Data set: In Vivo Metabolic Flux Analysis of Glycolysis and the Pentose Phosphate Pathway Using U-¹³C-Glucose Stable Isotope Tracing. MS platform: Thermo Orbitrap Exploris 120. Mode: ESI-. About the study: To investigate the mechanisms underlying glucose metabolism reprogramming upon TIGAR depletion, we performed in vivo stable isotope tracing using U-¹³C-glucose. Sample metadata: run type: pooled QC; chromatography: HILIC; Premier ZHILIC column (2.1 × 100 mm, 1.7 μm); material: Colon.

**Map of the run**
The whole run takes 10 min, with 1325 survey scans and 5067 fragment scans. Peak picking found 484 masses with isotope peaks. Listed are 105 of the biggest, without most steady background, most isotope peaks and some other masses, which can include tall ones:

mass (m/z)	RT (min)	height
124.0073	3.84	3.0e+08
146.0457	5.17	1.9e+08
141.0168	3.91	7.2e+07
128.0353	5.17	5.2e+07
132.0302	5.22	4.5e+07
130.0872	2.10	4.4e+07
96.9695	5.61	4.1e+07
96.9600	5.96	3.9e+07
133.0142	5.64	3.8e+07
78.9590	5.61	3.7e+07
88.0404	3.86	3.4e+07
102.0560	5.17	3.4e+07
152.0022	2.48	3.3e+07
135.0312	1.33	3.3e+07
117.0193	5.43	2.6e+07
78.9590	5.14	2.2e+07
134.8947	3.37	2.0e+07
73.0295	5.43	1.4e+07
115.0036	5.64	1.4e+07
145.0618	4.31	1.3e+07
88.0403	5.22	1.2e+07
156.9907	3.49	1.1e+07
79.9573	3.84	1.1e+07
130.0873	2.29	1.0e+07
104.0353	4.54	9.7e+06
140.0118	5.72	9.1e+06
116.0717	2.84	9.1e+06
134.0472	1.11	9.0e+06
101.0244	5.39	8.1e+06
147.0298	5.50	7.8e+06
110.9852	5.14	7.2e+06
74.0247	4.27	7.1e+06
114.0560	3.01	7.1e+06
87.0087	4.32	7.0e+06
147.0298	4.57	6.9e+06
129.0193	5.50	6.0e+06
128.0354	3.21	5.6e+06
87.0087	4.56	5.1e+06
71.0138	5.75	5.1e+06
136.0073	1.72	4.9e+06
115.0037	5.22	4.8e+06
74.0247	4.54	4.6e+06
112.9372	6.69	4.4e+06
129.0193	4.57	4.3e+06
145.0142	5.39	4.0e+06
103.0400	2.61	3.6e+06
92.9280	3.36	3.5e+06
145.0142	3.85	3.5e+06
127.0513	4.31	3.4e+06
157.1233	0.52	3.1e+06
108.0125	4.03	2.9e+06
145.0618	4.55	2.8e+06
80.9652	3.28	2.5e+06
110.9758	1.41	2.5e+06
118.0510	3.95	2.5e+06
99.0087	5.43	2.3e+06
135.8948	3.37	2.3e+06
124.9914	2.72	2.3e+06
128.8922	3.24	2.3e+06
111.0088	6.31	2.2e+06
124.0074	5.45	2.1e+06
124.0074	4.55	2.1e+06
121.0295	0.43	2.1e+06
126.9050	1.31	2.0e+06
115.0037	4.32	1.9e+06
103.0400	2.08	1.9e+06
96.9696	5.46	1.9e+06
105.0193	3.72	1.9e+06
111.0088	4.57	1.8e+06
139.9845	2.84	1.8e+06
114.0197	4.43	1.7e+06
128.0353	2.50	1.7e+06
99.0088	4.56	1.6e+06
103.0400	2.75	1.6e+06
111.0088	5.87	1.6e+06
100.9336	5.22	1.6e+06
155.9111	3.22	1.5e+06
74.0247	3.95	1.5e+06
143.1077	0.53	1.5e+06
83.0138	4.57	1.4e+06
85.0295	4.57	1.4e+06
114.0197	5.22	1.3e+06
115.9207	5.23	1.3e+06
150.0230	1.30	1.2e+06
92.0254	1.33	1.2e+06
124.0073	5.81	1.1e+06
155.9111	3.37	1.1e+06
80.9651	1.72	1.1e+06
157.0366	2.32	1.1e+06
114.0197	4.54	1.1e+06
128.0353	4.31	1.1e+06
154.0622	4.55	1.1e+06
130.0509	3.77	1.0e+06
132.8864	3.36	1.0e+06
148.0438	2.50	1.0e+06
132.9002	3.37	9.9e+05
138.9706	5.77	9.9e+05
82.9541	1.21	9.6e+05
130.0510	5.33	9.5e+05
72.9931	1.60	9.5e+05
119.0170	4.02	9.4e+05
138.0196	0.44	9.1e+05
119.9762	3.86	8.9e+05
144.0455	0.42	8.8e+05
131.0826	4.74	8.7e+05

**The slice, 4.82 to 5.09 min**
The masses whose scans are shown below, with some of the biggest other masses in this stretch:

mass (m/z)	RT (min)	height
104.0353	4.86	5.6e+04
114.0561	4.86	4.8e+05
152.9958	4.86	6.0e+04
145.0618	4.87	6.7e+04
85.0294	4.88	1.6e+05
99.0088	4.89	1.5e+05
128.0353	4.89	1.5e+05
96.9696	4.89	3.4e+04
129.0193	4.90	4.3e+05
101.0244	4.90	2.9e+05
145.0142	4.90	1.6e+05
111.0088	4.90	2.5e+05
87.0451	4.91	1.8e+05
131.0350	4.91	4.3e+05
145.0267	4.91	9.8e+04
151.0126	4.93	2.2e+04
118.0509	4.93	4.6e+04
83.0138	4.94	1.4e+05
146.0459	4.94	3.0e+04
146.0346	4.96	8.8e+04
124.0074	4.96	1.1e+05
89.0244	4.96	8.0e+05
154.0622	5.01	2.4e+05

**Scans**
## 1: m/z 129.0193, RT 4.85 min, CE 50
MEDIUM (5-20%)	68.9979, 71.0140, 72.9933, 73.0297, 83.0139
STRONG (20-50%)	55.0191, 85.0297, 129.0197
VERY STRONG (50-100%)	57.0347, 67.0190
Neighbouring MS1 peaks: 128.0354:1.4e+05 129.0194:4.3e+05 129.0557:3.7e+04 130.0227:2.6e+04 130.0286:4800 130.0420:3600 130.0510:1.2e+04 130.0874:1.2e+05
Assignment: Ion formula C5H5O4-; adduct and structure open. Estimated probability 1.00.
Fragment ions:
  129.0197 C5H5O4- precursor
  85.0297 C4H5O2- (loss of CO2)
  83.0139 C4H3O2- (loss of CH2O2)
  73.0297 C3H5O2- (loss of C2O2)
  72.9933 C2HO3- (loss of C3H4O)
  71.0140 C3H3O2- (loss of C2H2O2)
  68.9979 C3HO2- (loss of C2H4O2)
  67.0190 C4H3O- (loss of CH2O3)
  57.0347 C3H5O- (loss of C2O3)
  55.0191 C3H3O- (loss of C2H2O3)

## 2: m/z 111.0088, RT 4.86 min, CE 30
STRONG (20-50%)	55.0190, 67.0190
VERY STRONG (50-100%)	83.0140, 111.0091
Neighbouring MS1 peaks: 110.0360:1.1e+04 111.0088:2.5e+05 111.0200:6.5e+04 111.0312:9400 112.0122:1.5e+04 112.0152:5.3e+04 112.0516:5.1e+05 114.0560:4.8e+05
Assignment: C5H3O3-; most likely C5H4O3 as [M-H]-. No structure assigned. Estimated probability 0.97.
Chance of each structure for C5H4O3 [M-H]-:
  3-hydroxycyclopent-3-ene-1,2-dione, O=C1CC=C(O)C1=O, p=0.18
  4-hydroxyfuran-2-carbaldehyde, O=Cc1cc(O)co1, p=0.15
  2-hydroxyfuran-3-carbaldehyde, O=Cc1ccoc1O, p=0.09
  3-hydroxy-2H-pyran-2-one, O=c1occcc1O, p=0.06
  3-hydroxyfuran-2-carbaldehyde, O=Cc1occc1O, p=0.05
  not listed, p=0.47
Fragment ions:
  111.0091 C5H3O3- precursor
  83.0140 C4H3O2- (loss of CO)
  67.0190 C4H3O- (loss of CO2)
  55.0190 C3H3O- (loss of C2O2)

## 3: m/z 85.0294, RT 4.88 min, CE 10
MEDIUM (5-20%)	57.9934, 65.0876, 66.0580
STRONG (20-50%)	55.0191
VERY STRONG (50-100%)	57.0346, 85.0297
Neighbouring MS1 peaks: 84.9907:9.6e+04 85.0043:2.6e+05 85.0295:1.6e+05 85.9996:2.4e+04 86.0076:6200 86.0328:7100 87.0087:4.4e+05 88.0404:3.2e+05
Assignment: Ion formula C4H5O2-; adduct and structure open. May be an in-source fragment. Estimated probability 1.00.
Fragment ions:
  85.0297 C4H5O2- precursor
  57.0346 C3H5O- (loss of CO)
  55.0191 C3H3O- (loss of CH2O)

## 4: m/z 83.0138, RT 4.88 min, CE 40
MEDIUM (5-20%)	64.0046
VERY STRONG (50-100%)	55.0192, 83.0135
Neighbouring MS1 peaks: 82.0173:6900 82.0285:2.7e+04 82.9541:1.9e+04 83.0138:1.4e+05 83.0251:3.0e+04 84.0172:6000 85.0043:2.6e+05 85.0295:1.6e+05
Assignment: Ion formula C4H3O2-; adduct and structure open. May be an in-source fragment. Estimated probability 0.98.
Fragment ions:
  83.0135 C4H3O2- precursor
  55.0192 C3H3O- (loss of CO)

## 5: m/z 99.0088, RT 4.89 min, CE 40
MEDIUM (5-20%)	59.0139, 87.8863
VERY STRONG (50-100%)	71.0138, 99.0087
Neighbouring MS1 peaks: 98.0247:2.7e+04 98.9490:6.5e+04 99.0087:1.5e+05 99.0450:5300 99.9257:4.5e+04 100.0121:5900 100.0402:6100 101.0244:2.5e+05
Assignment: Ion formula C4H3O3-; adduct and structure open. May be an in-source fragment. Estimated probability 1.00.
Fragment ions:
  99.0087 C4H3O3- precursor
  71.0138 C3H3O2- (loss of CO)

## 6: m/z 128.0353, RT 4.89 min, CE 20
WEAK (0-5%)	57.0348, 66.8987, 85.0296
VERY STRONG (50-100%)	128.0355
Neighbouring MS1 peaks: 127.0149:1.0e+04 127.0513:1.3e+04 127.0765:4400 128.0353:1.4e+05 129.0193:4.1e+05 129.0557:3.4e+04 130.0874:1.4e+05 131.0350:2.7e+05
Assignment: Ion formula C5H6NO3-; adduct and structure open. Estimated probability 1.00.
Fragment ions:
  128.0355 C5H6NO3- precursor
  85.0296 C4H5O2- (loss of HNCO)
  57.0348 C3H5O- (loss of C2HNO2)

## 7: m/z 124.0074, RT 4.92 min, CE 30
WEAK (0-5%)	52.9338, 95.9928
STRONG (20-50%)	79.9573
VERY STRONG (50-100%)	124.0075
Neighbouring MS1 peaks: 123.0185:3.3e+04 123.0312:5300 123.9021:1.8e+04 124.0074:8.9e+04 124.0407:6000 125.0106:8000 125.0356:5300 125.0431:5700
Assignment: C2H6NO3S-; most likely C2H7NO3S as [M-H]-. No structure assigned. Estimated probability 0.98.
Chance of each structure for C2H7NO3S [M-H]-:
  Taurine, NCCS(=O)(=O)O, p=0.49
  dimethylsulfamic acid, CN(C)S(=O)(=O)O, p=0.04
  ethylsulfamic acid, CCNS(=O)(=O)O, p=0.03
  not listed, p=0.44

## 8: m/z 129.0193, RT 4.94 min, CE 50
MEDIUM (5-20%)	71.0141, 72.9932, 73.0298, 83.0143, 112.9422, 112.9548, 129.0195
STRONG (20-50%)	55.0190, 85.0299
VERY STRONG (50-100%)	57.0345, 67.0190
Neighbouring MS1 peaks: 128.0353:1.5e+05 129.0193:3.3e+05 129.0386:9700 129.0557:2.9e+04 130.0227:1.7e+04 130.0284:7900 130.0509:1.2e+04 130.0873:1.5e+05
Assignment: Ion formula C5H5O4-; adduct and structure open. Estimated probability 1.00.
Fragment ions:
  129.0195 C5H5O4- precursor
  85.0299 C4H5O2- (loss of CO2)
  83.0143 C4H3O2- (loss of CH2O2)
  73.0298 C3H5O2- (loss of C2O2)
  72.9932 C2HO3- (loss of C3H4O)
  71.0141 C3H3O2- (loss of C2H2O2)
  67.0190 C4H3O- (loss of CH2O3)
  57.0345 C3H5O- (loss of C2O3)
  55.0190 C3H3O- (loss of C2H2O3)

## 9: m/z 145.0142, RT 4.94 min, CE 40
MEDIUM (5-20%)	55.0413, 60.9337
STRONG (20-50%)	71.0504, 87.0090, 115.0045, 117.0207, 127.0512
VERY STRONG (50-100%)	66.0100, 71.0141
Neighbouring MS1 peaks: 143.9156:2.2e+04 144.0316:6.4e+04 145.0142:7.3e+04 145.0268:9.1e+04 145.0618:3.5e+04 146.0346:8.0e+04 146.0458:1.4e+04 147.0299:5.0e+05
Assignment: Ion formula C5H5O5-; adduct and structure open. The spectrum may be mixed.

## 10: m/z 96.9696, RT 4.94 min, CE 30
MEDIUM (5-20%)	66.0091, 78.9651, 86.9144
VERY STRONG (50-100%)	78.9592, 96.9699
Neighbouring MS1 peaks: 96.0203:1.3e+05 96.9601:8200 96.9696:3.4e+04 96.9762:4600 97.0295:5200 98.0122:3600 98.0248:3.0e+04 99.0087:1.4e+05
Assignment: Likely inorganic or metal-containing ion. Estimated probability 0.65.

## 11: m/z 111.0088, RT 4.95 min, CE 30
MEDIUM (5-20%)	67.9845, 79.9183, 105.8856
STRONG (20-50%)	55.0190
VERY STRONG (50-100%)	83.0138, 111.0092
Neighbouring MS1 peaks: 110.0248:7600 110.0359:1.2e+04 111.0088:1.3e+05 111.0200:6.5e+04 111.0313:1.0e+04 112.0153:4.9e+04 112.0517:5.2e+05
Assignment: C5H3O3-; most likely C5H4O3 as [M-H]-. No structure assigned. Estimated probability 0.93.
Chance of each structure for C5H4O3 [M-H]-:
  3-hydroxy-2H-pyran-2-one, O=c1occcc1O, p=0.35
  3-Hydroxy-4H-pyran-4-one, O=c1ccocc1O, p=0.08
  5-hydroxyfuran-2-carbaldehyde, O=Cc1ccc(O)o1, p=0.03
  not listed, p=0.54
Fragment ions:
  111.0092 C5H3O3- precursor
  83.0138 C4H3O2- (loss of CO)
  55.0190 C3H3O- (loss of C2O2)

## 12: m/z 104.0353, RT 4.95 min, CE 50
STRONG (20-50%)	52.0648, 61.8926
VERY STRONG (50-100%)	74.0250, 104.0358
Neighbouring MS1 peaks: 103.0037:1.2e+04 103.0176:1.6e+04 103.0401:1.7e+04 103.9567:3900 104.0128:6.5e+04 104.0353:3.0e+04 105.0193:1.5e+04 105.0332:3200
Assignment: C3H6NO3-; most likely C3H7NO3 as [M-H]-. No structure assigned. Estimated probability 0.96.
Chance of each structure for C3H7NO3 [M-H]-:
  SERINE, NC(CO)C(=O)O, p=0.37
  not listed, p=0.63
Fragment ions:
  104.0358 C3H6NO3- precursor
  74.0250 C2H4NO2- (loss of CH2O)

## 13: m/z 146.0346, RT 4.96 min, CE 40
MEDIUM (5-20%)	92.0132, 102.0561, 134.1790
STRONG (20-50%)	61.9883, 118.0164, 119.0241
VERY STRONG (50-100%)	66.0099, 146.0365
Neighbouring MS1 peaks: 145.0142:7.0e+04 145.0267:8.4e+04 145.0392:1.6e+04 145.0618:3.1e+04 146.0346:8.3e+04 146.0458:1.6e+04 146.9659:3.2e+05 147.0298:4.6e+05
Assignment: Ion formula probably C7H4N3O-. Estimated probability 0.68.

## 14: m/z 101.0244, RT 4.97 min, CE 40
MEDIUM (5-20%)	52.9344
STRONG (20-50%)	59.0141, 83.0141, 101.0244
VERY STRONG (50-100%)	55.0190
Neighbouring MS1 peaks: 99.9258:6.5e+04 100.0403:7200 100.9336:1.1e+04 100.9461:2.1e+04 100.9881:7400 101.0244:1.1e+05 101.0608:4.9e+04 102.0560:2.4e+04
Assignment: Ion formula C4H5O3-; adduct and structure open. Estimated probability 1.00.
Fragment ions:
  101.0244 C4H5O3- precursor
  83.0141 C4H3O2- (loss of H2O)
  59.0141 C2H3O2- (loss of C2H2O)
  55.0190 C3H3O- (loss of CH2O2)

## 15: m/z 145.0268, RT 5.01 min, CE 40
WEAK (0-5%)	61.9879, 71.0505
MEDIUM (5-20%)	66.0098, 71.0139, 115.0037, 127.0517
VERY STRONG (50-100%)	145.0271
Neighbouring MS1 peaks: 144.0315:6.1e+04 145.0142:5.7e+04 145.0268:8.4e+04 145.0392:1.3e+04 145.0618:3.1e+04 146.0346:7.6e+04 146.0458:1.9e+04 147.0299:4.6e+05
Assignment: Low-mass fragments fit 115.0037 C4H3O4-, 71.0139 C3H3O2-. No formula scored well. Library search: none. The spectrum may be mixed.

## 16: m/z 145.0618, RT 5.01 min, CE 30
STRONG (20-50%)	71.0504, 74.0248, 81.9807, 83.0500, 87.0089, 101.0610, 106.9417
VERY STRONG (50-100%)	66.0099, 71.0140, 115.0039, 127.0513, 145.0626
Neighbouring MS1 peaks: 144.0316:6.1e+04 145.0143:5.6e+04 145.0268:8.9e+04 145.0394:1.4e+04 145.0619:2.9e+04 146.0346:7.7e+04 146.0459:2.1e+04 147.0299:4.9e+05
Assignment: [M-H]- of C5H10N2O3, probably Glutamine, NC(=O)CCC(N)C(=O)O. Estimated probability 0.77. Likely class: Carboxylic acids and derivatives. The spectrum may be mixed.
Chance of each structure for C5H10N2O3 [M-H]-:
  Glutamine, NC(=O)CCC(N)C(=O)O, p=0.77
  not listed, p=0.23
Fragment ions:
  145.0626 C5H9N2O3- precursor
  127.0513 C5H7N2O2- (loss of H2O)
  87.0089 C3H3O3- (loss of C2H6N2)
  74.0248 C2H4NO2- glycinate
  71.0504 C4H7O- (loss of CH2N2O2)
  71.0140 C3H3O2- (loss of C2H6N2O)

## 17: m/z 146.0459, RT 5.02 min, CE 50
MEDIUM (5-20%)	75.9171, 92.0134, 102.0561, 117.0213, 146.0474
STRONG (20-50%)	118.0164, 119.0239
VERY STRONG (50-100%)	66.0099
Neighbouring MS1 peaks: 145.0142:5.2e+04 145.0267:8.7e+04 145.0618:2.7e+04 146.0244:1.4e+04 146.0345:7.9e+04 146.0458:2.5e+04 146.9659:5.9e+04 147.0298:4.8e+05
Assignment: Low-mass fragments fit 102.0561 C4H8NO2-. No formula scored well. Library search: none. The spectrum may be mixed.

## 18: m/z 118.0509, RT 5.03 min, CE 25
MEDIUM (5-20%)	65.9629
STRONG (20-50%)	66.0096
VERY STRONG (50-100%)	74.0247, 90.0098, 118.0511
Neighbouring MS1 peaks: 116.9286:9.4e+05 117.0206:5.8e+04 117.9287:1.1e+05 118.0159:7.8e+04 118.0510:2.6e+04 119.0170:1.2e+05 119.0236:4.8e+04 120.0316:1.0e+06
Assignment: Ion formula C4H8NO3-; adduct and structure open. The spectrum may be mixed.

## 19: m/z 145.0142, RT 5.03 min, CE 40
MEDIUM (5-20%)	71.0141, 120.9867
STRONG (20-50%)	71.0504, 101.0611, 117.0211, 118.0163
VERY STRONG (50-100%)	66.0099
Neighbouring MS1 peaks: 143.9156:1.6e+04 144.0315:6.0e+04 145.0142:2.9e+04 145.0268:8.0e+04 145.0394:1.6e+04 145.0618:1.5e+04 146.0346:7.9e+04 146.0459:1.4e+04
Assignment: Ion formula probably C5H5O5-. The spectrum may be mixed.

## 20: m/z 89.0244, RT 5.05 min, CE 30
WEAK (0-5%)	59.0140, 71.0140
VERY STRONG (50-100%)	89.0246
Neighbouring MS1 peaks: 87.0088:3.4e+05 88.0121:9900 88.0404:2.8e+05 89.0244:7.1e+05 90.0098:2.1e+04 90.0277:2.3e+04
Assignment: Tentatively Glyceraldehyde, O=CC(O)CO or a related isomer (C3H6O3, [M-H]-). Estimated probability 0.53.
Fragment ions:
  89.0246 C3H5O3- precursor
  71.0140 C3H3O2- (loss of H2O)
  59.0140 C2H3O2- (loss of CH2O)

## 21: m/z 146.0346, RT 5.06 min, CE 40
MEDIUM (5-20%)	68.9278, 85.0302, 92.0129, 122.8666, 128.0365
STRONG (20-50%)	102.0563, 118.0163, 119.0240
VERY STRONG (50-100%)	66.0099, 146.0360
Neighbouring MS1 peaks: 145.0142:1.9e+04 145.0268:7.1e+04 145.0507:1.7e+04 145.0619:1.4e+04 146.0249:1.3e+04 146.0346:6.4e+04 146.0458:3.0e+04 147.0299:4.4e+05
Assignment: Ion formula probably C7H4N3O-. Estimated probability 0.68.

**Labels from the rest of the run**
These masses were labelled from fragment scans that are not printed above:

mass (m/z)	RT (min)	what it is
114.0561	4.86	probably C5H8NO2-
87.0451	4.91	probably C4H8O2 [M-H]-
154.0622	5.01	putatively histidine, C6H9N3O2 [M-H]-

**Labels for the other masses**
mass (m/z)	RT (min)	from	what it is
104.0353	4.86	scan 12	probably C3H7NO3 [M-H]-
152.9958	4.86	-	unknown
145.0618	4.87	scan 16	likely Glutamine, C5H10N2O3 [M-H]- (the spectrum may be mixed)
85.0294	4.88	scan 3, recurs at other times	C4H5O2- (perhaps background, or a peak's tail)
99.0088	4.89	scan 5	C4H3O3-
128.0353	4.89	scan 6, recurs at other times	C5H6NO3- (perhaps background, or a peak's tail)
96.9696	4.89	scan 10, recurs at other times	probably an inorganic or metal-containing ion (perhaps background, or a peak's tail)
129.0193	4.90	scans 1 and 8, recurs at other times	C5H5O4- (perhaps background, or a peak's tail)
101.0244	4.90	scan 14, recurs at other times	C4H5O3- (perhaps background, or a peak's tail)
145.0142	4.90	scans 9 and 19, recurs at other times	probably C5H5O5- (the spectrum may be mixed) (perhaps background, or a peak's tail)
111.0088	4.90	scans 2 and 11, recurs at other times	probably C5H4O3 [M-H]- (perhaps background, or a peak's tail)
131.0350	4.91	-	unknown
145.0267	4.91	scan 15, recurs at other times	unknown (perhaps background, or a peak's tail)
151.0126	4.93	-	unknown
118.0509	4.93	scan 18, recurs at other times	probably C4H8NO3- (the spectrum may be mixed) (perhaps background, or a peak's tail)
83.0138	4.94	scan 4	probably C4H3O2-
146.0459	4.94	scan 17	unknown
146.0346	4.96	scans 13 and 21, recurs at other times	tentatively C7H4N3O- (perhaps background, or a peak's tail)
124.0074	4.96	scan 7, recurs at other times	probably C2H7NO3S [M-H]- (perhaps background, or a peak's tail)
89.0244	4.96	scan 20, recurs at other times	tentatively Glyceraldehyde or an isomer, C3H6O3 [M-H]- (perhaps background, or a peak's tail)